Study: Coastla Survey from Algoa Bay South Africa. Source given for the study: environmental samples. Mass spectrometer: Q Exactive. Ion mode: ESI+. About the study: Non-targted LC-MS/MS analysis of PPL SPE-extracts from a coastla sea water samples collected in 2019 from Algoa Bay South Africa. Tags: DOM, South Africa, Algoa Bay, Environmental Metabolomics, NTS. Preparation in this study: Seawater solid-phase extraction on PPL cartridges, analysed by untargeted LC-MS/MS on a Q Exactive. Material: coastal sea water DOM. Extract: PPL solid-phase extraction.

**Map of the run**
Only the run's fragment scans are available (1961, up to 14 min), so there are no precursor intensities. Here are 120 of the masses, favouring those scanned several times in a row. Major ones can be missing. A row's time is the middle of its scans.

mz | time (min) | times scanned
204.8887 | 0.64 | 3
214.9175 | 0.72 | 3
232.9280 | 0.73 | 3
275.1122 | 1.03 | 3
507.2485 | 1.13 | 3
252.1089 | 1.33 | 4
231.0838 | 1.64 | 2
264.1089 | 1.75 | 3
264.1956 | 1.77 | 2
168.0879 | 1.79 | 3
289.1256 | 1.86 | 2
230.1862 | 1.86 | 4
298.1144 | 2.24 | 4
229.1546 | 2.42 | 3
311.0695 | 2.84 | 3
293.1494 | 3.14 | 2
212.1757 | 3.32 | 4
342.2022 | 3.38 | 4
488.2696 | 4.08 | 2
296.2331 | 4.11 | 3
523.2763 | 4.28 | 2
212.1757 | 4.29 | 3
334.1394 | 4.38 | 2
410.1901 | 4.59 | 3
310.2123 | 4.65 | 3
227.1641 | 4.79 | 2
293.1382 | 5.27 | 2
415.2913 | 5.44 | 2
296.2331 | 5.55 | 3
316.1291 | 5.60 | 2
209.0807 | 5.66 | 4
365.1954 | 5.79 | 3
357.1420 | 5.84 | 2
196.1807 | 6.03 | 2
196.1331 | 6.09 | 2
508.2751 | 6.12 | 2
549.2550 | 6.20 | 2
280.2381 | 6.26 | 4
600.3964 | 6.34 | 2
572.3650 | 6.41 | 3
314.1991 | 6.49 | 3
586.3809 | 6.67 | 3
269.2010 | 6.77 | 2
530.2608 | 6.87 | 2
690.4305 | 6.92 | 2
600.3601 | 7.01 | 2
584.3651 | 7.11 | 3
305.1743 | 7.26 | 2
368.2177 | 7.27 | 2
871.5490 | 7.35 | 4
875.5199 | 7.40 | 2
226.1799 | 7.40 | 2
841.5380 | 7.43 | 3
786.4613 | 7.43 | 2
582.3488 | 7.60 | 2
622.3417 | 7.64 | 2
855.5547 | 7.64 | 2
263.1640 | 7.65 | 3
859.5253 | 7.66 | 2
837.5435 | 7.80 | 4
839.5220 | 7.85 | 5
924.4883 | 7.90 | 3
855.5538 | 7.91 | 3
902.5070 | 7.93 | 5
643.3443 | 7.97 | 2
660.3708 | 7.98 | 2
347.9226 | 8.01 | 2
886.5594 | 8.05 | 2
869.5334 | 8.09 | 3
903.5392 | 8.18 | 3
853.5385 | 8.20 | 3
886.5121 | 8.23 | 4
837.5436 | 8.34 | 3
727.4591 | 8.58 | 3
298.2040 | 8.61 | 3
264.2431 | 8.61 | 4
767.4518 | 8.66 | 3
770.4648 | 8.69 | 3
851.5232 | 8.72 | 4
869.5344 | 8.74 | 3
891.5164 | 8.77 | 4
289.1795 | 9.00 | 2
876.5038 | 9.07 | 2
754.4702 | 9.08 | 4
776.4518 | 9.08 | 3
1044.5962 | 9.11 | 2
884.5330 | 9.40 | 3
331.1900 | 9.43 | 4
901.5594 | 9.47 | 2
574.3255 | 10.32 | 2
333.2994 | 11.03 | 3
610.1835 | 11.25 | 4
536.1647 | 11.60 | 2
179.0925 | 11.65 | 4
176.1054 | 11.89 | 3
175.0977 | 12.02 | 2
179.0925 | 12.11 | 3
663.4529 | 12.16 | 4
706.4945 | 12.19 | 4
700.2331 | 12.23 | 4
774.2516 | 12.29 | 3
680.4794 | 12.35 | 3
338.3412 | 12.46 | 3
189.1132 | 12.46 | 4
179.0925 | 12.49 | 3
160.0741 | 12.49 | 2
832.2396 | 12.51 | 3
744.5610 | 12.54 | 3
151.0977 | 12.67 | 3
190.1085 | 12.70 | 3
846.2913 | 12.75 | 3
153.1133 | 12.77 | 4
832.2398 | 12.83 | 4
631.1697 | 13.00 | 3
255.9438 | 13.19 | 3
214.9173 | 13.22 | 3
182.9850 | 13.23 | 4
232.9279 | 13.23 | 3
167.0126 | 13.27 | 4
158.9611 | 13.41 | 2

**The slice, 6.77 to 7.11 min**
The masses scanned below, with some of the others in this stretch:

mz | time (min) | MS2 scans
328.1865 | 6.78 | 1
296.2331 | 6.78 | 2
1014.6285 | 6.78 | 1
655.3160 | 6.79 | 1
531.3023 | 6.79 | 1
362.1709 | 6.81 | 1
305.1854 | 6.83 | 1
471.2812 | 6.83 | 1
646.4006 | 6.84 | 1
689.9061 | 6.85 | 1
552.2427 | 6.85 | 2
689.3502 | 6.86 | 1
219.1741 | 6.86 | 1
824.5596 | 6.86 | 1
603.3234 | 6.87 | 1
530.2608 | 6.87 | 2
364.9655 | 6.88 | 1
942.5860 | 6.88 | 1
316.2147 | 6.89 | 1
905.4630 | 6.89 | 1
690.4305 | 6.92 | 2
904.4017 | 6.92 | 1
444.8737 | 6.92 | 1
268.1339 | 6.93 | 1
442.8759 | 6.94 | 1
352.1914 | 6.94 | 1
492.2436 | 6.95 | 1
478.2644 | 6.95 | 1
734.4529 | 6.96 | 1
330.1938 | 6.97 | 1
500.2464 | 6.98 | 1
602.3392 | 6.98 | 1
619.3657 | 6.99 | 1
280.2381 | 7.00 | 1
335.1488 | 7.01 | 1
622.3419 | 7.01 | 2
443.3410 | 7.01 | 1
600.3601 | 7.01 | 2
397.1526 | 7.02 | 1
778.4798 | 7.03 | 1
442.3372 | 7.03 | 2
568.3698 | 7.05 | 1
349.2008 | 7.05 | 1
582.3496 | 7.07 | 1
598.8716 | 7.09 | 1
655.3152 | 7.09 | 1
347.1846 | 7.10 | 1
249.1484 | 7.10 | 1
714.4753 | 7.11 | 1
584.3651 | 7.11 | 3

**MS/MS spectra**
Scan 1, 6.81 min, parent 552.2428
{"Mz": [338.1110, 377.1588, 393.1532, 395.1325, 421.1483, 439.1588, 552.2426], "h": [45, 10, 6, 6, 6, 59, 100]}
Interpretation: Ion formula probably C26H35N5NaO7+.
Assigned peaks: 393.1532 C19H22N4NaO4+; 395.1325 C18H20N4NaO5+; 421.1483 C20H22N4NaO5+; 439.1588 C20H24N4NaO6+; 552.2426 C26H35N5NaO7+ precursor

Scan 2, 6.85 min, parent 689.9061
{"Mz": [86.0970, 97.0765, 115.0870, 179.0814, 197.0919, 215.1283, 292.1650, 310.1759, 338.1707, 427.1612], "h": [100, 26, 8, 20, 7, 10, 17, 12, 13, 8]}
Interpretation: By mass alone: 115.0870 C5H11N2O+, 97.0765 C5H9N2+, 86.0970 C5H12N+. Often a marker: 86.0970 (leucine or isoleucine immonium); isomers are possible.

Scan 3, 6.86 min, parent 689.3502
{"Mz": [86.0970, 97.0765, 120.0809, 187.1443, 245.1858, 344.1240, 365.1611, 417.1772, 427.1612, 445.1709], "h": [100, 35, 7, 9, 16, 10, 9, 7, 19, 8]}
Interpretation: By mass alone: 120.0809 C8H10N+, 97.0765 C5H9N2+, 86.0970 C5H12N+. Often a marker: 86.0970 (leucine or isoleucine immonium); isomers are possible.

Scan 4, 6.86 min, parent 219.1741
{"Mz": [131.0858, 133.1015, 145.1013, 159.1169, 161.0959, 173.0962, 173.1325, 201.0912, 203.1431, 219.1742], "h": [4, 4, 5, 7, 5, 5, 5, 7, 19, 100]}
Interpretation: Ion formula C15H23O+; adduct and structure open.
Assigned peaks: 131.0858 C10H11+ loss of C5H12O; 133.1015 C10H13+ loss of C5H10O; 145.1013 C11H13+ loss of C4H10O; 159.1169 C12H15+ loss of C3H8O; 161.0959 C11H13O+ loss of C4H10; 173.1325 C13H17+ loss of C2H6O; 203.1431 C14H19O+ loss of CH4; 219.1742 C15H23O+ precursor

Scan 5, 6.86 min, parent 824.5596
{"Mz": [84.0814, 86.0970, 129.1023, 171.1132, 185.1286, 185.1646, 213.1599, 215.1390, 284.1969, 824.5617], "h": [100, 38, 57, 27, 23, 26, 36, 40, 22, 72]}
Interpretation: By mass alone: 171.1132 C8H15N2O2+, 129.1023 C6H13N2O+, 86.0970 C5H12N+, 84.0814 C5H10N+. Often a marker: 86.0970 (leucine or isoleucine immonium), 84.0814 (lysine or pipecolate immonium); isomers are possible.

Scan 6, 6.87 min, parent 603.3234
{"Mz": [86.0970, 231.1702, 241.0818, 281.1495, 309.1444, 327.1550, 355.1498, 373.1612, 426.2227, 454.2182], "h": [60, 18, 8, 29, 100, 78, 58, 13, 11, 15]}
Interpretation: By mass alone: 86.0970 C5H12N+. Often a marker: 86.0970 (leucine or isoleucine immonium); isomers are possible. Ranked ion formulas (unconfirmed): C27H47N4O11+, score 0.08.

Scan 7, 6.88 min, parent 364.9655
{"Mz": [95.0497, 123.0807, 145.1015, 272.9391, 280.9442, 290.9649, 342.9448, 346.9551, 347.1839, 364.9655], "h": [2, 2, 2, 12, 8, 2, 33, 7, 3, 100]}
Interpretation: Precursor loses H2O to 346.9551. By mass alone: 123.0807 C8H11O+, 95.0497 C6H7O+.

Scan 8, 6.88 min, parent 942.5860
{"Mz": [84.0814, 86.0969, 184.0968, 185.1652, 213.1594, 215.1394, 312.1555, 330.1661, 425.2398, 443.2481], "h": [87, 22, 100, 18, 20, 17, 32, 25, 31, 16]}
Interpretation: By mass alone: 86.0969 C5H12N+, 84.0814 C5H10N+. Often a marker: 86.0969 (leucine or isoleucine immonium), 84.0814 (lysine or pipecolate immonium); isomers are possible.

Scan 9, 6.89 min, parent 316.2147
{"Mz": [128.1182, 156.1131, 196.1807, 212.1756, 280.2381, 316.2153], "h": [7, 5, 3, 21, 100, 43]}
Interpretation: Precursor loses HCl to 280.2381. By mass alone: 128.1182 C6H14N3+. Ranked ion formulas (unconfirmed): C16H31ClN3O+, score 0.12.

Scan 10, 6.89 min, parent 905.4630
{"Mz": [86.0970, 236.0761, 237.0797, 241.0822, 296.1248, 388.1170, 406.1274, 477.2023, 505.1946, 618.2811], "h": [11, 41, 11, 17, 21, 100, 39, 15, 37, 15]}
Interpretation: By mass alone: 86.0970 C5H12N+.

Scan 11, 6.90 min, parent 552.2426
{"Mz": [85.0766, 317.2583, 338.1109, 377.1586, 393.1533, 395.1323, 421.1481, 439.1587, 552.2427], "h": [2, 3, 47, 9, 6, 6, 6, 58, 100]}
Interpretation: Ion formula probably C26H35N5NaO7+.
Assigned peaks: 85.0766 C4H9N2+; 393.1533 C19H22N4NaO4+; 395.1323 C18H20N4NaO5+; 421.1481 C20H22N4NaO5+; 439.1587 C20H24N4NaO6+; 552.2427 C26H35N5NaO7+ precursor

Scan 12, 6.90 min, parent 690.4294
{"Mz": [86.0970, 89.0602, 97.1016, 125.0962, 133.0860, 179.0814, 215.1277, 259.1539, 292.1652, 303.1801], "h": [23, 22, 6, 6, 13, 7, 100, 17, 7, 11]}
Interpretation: Ion formula C31H64NO15+; adduct and structure open.
Assigned peaks: 89.0602 C4H9O2+; 97.1016 C7H13+; 125.0962 C8H13O+; 133.0860 C6H13O3+; 215.1277 C11H19O4+; 259.1539 C13H23O5+; 303.1801 C15H27O6+

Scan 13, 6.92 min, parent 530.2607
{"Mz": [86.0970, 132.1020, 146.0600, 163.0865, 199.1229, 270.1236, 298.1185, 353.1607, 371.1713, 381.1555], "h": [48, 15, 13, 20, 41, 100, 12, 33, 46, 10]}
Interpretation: Ion C26H36N5O7+, likely [M+H]+ of C26H35N5O7; structure open.
Assigned peaks: 86.0970 C5H12N+; 132.1020 C6H14NO2+; 146.0600 C9H8NO+; 163.0865 C9H11N2O+; 199.1229 C13H15N2+; 270.1236 C15H16N3O2+; 298.1185 C16H16N3O3+; 371.1713 C19H23N4O4+; 381.1555 C20H21N4O4+

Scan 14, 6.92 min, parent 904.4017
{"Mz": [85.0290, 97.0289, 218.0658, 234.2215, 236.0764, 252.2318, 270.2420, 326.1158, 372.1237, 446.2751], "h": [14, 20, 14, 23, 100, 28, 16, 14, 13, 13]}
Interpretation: By mass alone: 97.0289 C5H5O2+, 85.0290 C4H5O2+.

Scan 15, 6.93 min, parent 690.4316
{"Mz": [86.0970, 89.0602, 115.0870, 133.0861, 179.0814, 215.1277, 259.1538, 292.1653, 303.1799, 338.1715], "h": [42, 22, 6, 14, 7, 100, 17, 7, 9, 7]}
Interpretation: By mass alone: 133.0861 C6H13O3+, 115.0870 C5H11N2O+, 89.0602 C4H9O2+, 86.0970 C5H12N+. Often a marker: 89.0602 (polyethylene glycol unit), 86.0970 (leucine or isoleucine immonium); isomers are possible. Ranked ion formulas (unconfirmed): C37H60N3O9+, score 0.43.

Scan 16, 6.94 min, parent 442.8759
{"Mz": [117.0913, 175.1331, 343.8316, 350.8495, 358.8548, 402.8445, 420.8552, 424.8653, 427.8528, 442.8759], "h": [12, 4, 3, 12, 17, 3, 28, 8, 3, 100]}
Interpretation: By mass alone: 117.0913 C6H13O2+.

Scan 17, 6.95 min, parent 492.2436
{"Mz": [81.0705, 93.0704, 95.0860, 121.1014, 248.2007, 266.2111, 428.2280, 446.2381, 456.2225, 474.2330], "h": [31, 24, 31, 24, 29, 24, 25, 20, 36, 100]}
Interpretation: Ion C22H38NO11+, likely [M+H]+ of C22H37NO11; structure open.
Assigned peaks: 81.0705 C6H9+; 93.0704 C7H9+; 95.0860 C7H11+; 121.1014 C9H13+; 248.2007 C16H26NO+; 428.2280 C21H34NO8+ loss of CH2O2 + H2O; 446.2381 C21H36NO9+ loss of CH2O2; 456.2225 C22H34NO9+ loss of 2 H2O; 474.2330 C22H36NO10+ loss of H2O

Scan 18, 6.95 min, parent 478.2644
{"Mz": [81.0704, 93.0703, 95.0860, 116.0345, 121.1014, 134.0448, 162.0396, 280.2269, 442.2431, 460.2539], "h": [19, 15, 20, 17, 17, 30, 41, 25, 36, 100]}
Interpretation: Ion formula probably C22H40NO10+. This spectrum alone may not be enough to confirm it.
Assigned peaks: 81.0704 C6H9+; 93.0703 C7H9+; 95.0860 C7H11+; 121.1014 C9H13+; 162.0396 C5H8NO5+; 280.2269 C17H30NO2+; 442.2431 C22H36NO8+ loss of 2 H2O; 460.2539 C22H38NO9+ loss of H2O

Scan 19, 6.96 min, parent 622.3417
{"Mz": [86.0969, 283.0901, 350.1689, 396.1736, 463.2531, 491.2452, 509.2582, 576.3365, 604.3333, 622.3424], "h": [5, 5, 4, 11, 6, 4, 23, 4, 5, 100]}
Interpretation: Ion C28H49N5NaO9+, likely [M+Na]+ of C28H49N5O9; structure open.
Assigned peaks: 86.0969 C5H12N+; 396.1736 C13H26N5O9+; 463.2531 C21H36N4NaO6+; 509.2582 C22H38N4NaO8+; 576.3365 C27H47N5NaO7+ loss of CH2O2; 604.3333 C28H47N5NaO8+ loss of H2O; 622.3424 C28H49N5NaO9+ precursor

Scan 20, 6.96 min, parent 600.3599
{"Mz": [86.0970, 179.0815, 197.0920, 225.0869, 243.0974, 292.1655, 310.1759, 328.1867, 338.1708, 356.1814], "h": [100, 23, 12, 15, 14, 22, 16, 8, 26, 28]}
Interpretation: Comes out with scan 19, and together they fit one molecule, C28H49N5O9, as [M+Na]+ there and [M+H]+ here. The ion is then C28H50N5O9+.
Assigned peaks: 86.0970 C5H12N+; 179.0815 C9H11N2O2+; 197.0920 C9H13N2O3+; 225.0869 C10H13N2O4+; 243.0974 C10H15N2O5+; 292.1655 C15H22N3O3+; 310.1759 C15H24N3O4+; 328.1867 C15H26N3O5+; 338.1708 C16H24N3O5+; 356.1814 C16H26N3O6+

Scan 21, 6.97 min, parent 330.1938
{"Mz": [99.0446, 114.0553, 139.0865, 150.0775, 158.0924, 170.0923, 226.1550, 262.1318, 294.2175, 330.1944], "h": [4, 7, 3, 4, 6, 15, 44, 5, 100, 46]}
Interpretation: Precursor loses HCl to 294.2175. By mass alone: 170.0923 C7H12N3O2+, 158.0924 C6H12N3O2+, 114.0553 C5H8NO2+. Ranked ion formulas (unconfirmed): C16H29ClN3O2+, score 0.09.

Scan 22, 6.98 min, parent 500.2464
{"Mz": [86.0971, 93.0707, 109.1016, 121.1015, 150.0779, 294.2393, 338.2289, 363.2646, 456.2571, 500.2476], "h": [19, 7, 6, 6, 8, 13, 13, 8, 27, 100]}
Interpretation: Precursor loses CO2 to 456.2571. By mass alone: 150.0779 C6H8N5+, 121.1015 C9H13+, 109.1016 C8H13+, 93.0707 C7H9+, 86.0971 C5H12N+. Often a marker: 86.0971 (leucine or isoleucine immonium); isomers are possible.

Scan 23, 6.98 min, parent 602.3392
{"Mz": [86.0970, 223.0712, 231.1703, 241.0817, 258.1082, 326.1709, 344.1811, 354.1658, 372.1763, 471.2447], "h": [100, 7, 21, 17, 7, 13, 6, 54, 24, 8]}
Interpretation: By mass alone: 86.0970 C5H12N+. Often a marker: 86.0970 (leucine or isoleucine immonium); isomers are possible.

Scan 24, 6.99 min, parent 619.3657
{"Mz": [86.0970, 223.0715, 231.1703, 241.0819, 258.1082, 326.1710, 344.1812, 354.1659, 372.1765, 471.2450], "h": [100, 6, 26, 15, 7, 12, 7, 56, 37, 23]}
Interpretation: Ion formula probably C27H51N6O10+.
Assigned peaks: 86.0970 C5H12N+; 223.0715 C10H11N2O4+; 231.1703 C11H23N2O3+; 241.0819 C10H13N2O5+; 258.1082 C10H16N3O5+; 326.1710 C15H24N3O5+; 354.1659 C16H24N3O6+; 372.1765 C16H26N3O7+; 471.2450 C21H35N4O8+

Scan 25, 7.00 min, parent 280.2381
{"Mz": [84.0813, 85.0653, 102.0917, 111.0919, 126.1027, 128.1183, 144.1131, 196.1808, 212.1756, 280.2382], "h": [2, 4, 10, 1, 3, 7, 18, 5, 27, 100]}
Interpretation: Ion C16H30N3O+, likely [M+H]+ of C16H29N3O; structure open.
Assigned peaks: 84.0813 C5H10N+; 85.0653 C5H9O+; 102.0917 C5H12NO+; 111.0919 C6H11N2+; 126.1027 C6H12N3+; 128.1183 C6H14N3+; 144.1131 C6H14N3O+; 196.1808 C11H22N3+ loss of C5H8O; 212.1756 C11H22N3O+ loss of C5H8; 280.2382 C16H30N3O+ precursor

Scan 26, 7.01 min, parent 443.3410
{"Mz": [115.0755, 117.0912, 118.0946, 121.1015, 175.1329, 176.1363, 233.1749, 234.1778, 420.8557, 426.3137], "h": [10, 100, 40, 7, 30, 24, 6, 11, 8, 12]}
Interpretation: By mass alone: 121.1015 C9H13+, 117.0912 C6H13O2+, 115.0755 C6H11O2+.

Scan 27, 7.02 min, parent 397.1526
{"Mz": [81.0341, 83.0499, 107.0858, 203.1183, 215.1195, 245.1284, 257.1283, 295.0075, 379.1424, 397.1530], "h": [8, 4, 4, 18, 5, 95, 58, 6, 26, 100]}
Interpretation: Precursor loses H2O to 379.1424. By mass alone: 81.0341 C5H5O+. Ranked ion formulas (unconfirmed): C19H26ClN2O5+, score 0.28.

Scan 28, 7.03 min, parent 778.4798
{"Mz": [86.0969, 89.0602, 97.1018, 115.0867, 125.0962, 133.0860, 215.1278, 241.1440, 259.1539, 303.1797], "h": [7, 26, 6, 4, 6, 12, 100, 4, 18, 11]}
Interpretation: Ion C35H72NO17+, likely [M+NH4]+ of C35H68O17; structure open.
Possible structures for C35H68O17 [M+NH4]+ (probability): O=C(O)CCCCCCCC(=O)OCCOCCOCCOCCOCCOCCOCCOCCOCCOCCOCCOCCOCCO (in silico) 22%; something else 78%
Assigned peaks: 89.0602 C4H9O2+; 97.1018 C7H13+; 125.0962 C8H13O+; 133.0860 C6H13O3+; 215.1278 C11H19O4+; 241.1440 C13H21O4+; 259.1539 C13H23O5+

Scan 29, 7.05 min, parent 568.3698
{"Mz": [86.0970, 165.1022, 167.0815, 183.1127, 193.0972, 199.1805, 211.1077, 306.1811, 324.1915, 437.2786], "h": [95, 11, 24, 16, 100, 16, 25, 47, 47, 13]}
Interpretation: Ion formula probably C28H50N5O7+.
Assigned peaks: 86.0970 C5H12N+; 165.1022 C9H13N2O+; 167.0815 C8H11N2O2+; 183.1127 C9H15N2O2+; 193.0972 C10H13N2O2+; 199.1805 C11H23N2O+; 211.1077 C10H15N2O3+; 306.1811 C16H24N3O3+; 324.1915 C16H26N3O4+

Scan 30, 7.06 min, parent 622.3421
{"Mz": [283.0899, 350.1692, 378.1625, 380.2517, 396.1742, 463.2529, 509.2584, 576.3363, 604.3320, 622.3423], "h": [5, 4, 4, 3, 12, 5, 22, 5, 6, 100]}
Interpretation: Ion C28H49N5NaO9+, likely [M+Na]+ of C28H49N5O9; structure open.
Assigned peaks: 378.1625 C13H24N5O8+; 463.2529 C21H36N4NaO6+; 509.2584 C22H38N4NaO8+; 576.3363 C27H47N5NaO7+ loss of CH2O2; 604.3320 C28H47N5NaO8+ loss of H2O; 622.3423 C28H49N5NaO9+ precursor

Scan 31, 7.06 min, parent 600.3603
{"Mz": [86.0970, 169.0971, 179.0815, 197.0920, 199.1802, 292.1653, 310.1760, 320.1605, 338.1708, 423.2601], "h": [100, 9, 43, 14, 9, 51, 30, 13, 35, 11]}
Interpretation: Elutes with scan 19, and together they fit one molecule, C28H49N5O9, as [M+Na]+ there and [M+H]+ here. So this ion is probably C28H50N5O9+.
Assigned peaks: 86.0970 C5H12N+; 169.0971 C8H13N2O2+; 179.0815 C9H11N2O2+; 197.0920 C9H13N2O3+; 199.1802 C11H23N2O+; 292.1653 C15H22N3O3+; 310.1760 C15H24N3O4+; 320.1605 C16H22N3O4+; 338.1708 C16H24N3O5+

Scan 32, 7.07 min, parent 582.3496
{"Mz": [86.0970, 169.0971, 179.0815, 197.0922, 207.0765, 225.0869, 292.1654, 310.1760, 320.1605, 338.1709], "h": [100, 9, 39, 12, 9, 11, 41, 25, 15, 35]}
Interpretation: By mass alone: 86.0970 C5H12N+. Often a marker: 86.0970 (leucine or isoleucine immonium); isomers are possible.

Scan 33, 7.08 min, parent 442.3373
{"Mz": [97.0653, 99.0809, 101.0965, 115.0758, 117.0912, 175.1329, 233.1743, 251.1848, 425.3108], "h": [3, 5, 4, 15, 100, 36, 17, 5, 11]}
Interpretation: [M+NH4]+ of C21H44O8; probably PPG (7), CC(O)COC(C)COC(C)COC(C)COC(C)COC(C)COC(C)CO or a near isomer.
Possible structures for C21H44O8 [M+NH4]+ (probability): PPG (7), CC(O)COC(C)COC(C)COC(C)COC(C)COC(C)COC(C)CO 43%; OCCCOCCCOCCCOCCCOCCCOCCCOCCCO 10%; CC(O)COCC(C)OCC(C)OCC(C)OCC(C)OCC(C)OCC(C)O 7%; something else 40%
Assigned peaks: 99.0809 C6H11O+; 115.0758 C6H11O2+; 117.0912 C6H13O2+; 175.1329 C9H19O3+; 233.1743 C12H25O4+; 425.3108 C21H45O8+ loss of NH3

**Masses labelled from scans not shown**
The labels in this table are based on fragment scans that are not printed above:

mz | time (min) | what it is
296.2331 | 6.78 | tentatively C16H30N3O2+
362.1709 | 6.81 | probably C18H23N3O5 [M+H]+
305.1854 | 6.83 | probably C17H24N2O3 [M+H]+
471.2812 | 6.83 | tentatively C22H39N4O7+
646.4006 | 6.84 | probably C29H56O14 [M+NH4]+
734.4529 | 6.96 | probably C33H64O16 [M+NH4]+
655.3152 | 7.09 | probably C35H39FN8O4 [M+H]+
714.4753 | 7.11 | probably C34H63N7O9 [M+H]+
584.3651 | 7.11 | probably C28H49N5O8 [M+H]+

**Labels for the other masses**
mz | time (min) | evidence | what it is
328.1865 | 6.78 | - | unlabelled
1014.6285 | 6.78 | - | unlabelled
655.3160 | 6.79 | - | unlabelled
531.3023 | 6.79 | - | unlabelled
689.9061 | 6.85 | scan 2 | unlabelled
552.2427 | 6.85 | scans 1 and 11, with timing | probably [M+Na]+ of the molecule that gives 530.2608 (C26H35N5O7)
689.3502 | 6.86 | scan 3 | unlabelled
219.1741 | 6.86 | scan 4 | C15H23O+
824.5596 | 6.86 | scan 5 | unlabelled
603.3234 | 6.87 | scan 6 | unlabelled
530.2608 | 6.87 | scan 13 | probably C26H35N5O7 [M+H]+
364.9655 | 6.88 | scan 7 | unlabelled
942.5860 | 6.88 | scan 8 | unlabelled
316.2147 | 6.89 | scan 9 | unlabelled
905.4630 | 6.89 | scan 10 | unlabelled
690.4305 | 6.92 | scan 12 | C31H64NO15+
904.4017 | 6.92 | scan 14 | unlabelled
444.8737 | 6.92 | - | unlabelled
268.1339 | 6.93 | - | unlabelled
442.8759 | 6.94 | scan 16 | unlabelled
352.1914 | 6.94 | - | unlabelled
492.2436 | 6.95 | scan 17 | probably C22H37NO11 [M+H]+
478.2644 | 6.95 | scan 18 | tentatively C22H40NO10+
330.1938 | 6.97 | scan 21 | unlabelled
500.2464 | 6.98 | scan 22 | unlabelled
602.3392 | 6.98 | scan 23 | unlabelled
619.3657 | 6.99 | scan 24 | tentatively C27H51N6O10+
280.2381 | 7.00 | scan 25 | probably C16H29N3O [M+H]+
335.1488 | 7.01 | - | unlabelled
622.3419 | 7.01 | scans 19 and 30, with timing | probably [M+Na]+ of the molecule that gives 600.3601 (C28H49N5O9)
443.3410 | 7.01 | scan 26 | unlabelled
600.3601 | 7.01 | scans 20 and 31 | probably C28H49N5O9 [M+H]+
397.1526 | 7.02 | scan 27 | unlabelled
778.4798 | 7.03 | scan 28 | probably C35H68O17 [M+NH4]+
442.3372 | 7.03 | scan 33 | likely PPG (7) or an isomer, C21H44O8 [M+NH4]+, usually a lab contaminant
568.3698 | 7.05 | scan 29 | tentatively C28H50N5O7+
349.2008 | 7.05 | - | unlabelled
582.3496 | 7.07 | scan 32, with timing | probably [M+H-H2O]+ of the molecule that gives 600.3601 (C28H49N5O9)
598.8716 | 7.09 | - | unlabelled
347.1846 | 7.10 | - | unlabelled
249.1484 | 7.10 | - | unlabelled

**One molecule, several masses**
- At 6.87 min, 2 masses probably come from one molecule, C26H35N5O7: 530.2608 [M+H]+ and 552.2427 [M+Na]+.
- At 7.01 min, 3 masses probably come from one molecule, C28H49N5O9: 600.3601 [M+H]+, 622.3419 [M+Na]+ and 582.3496 [M+H-H2O]+.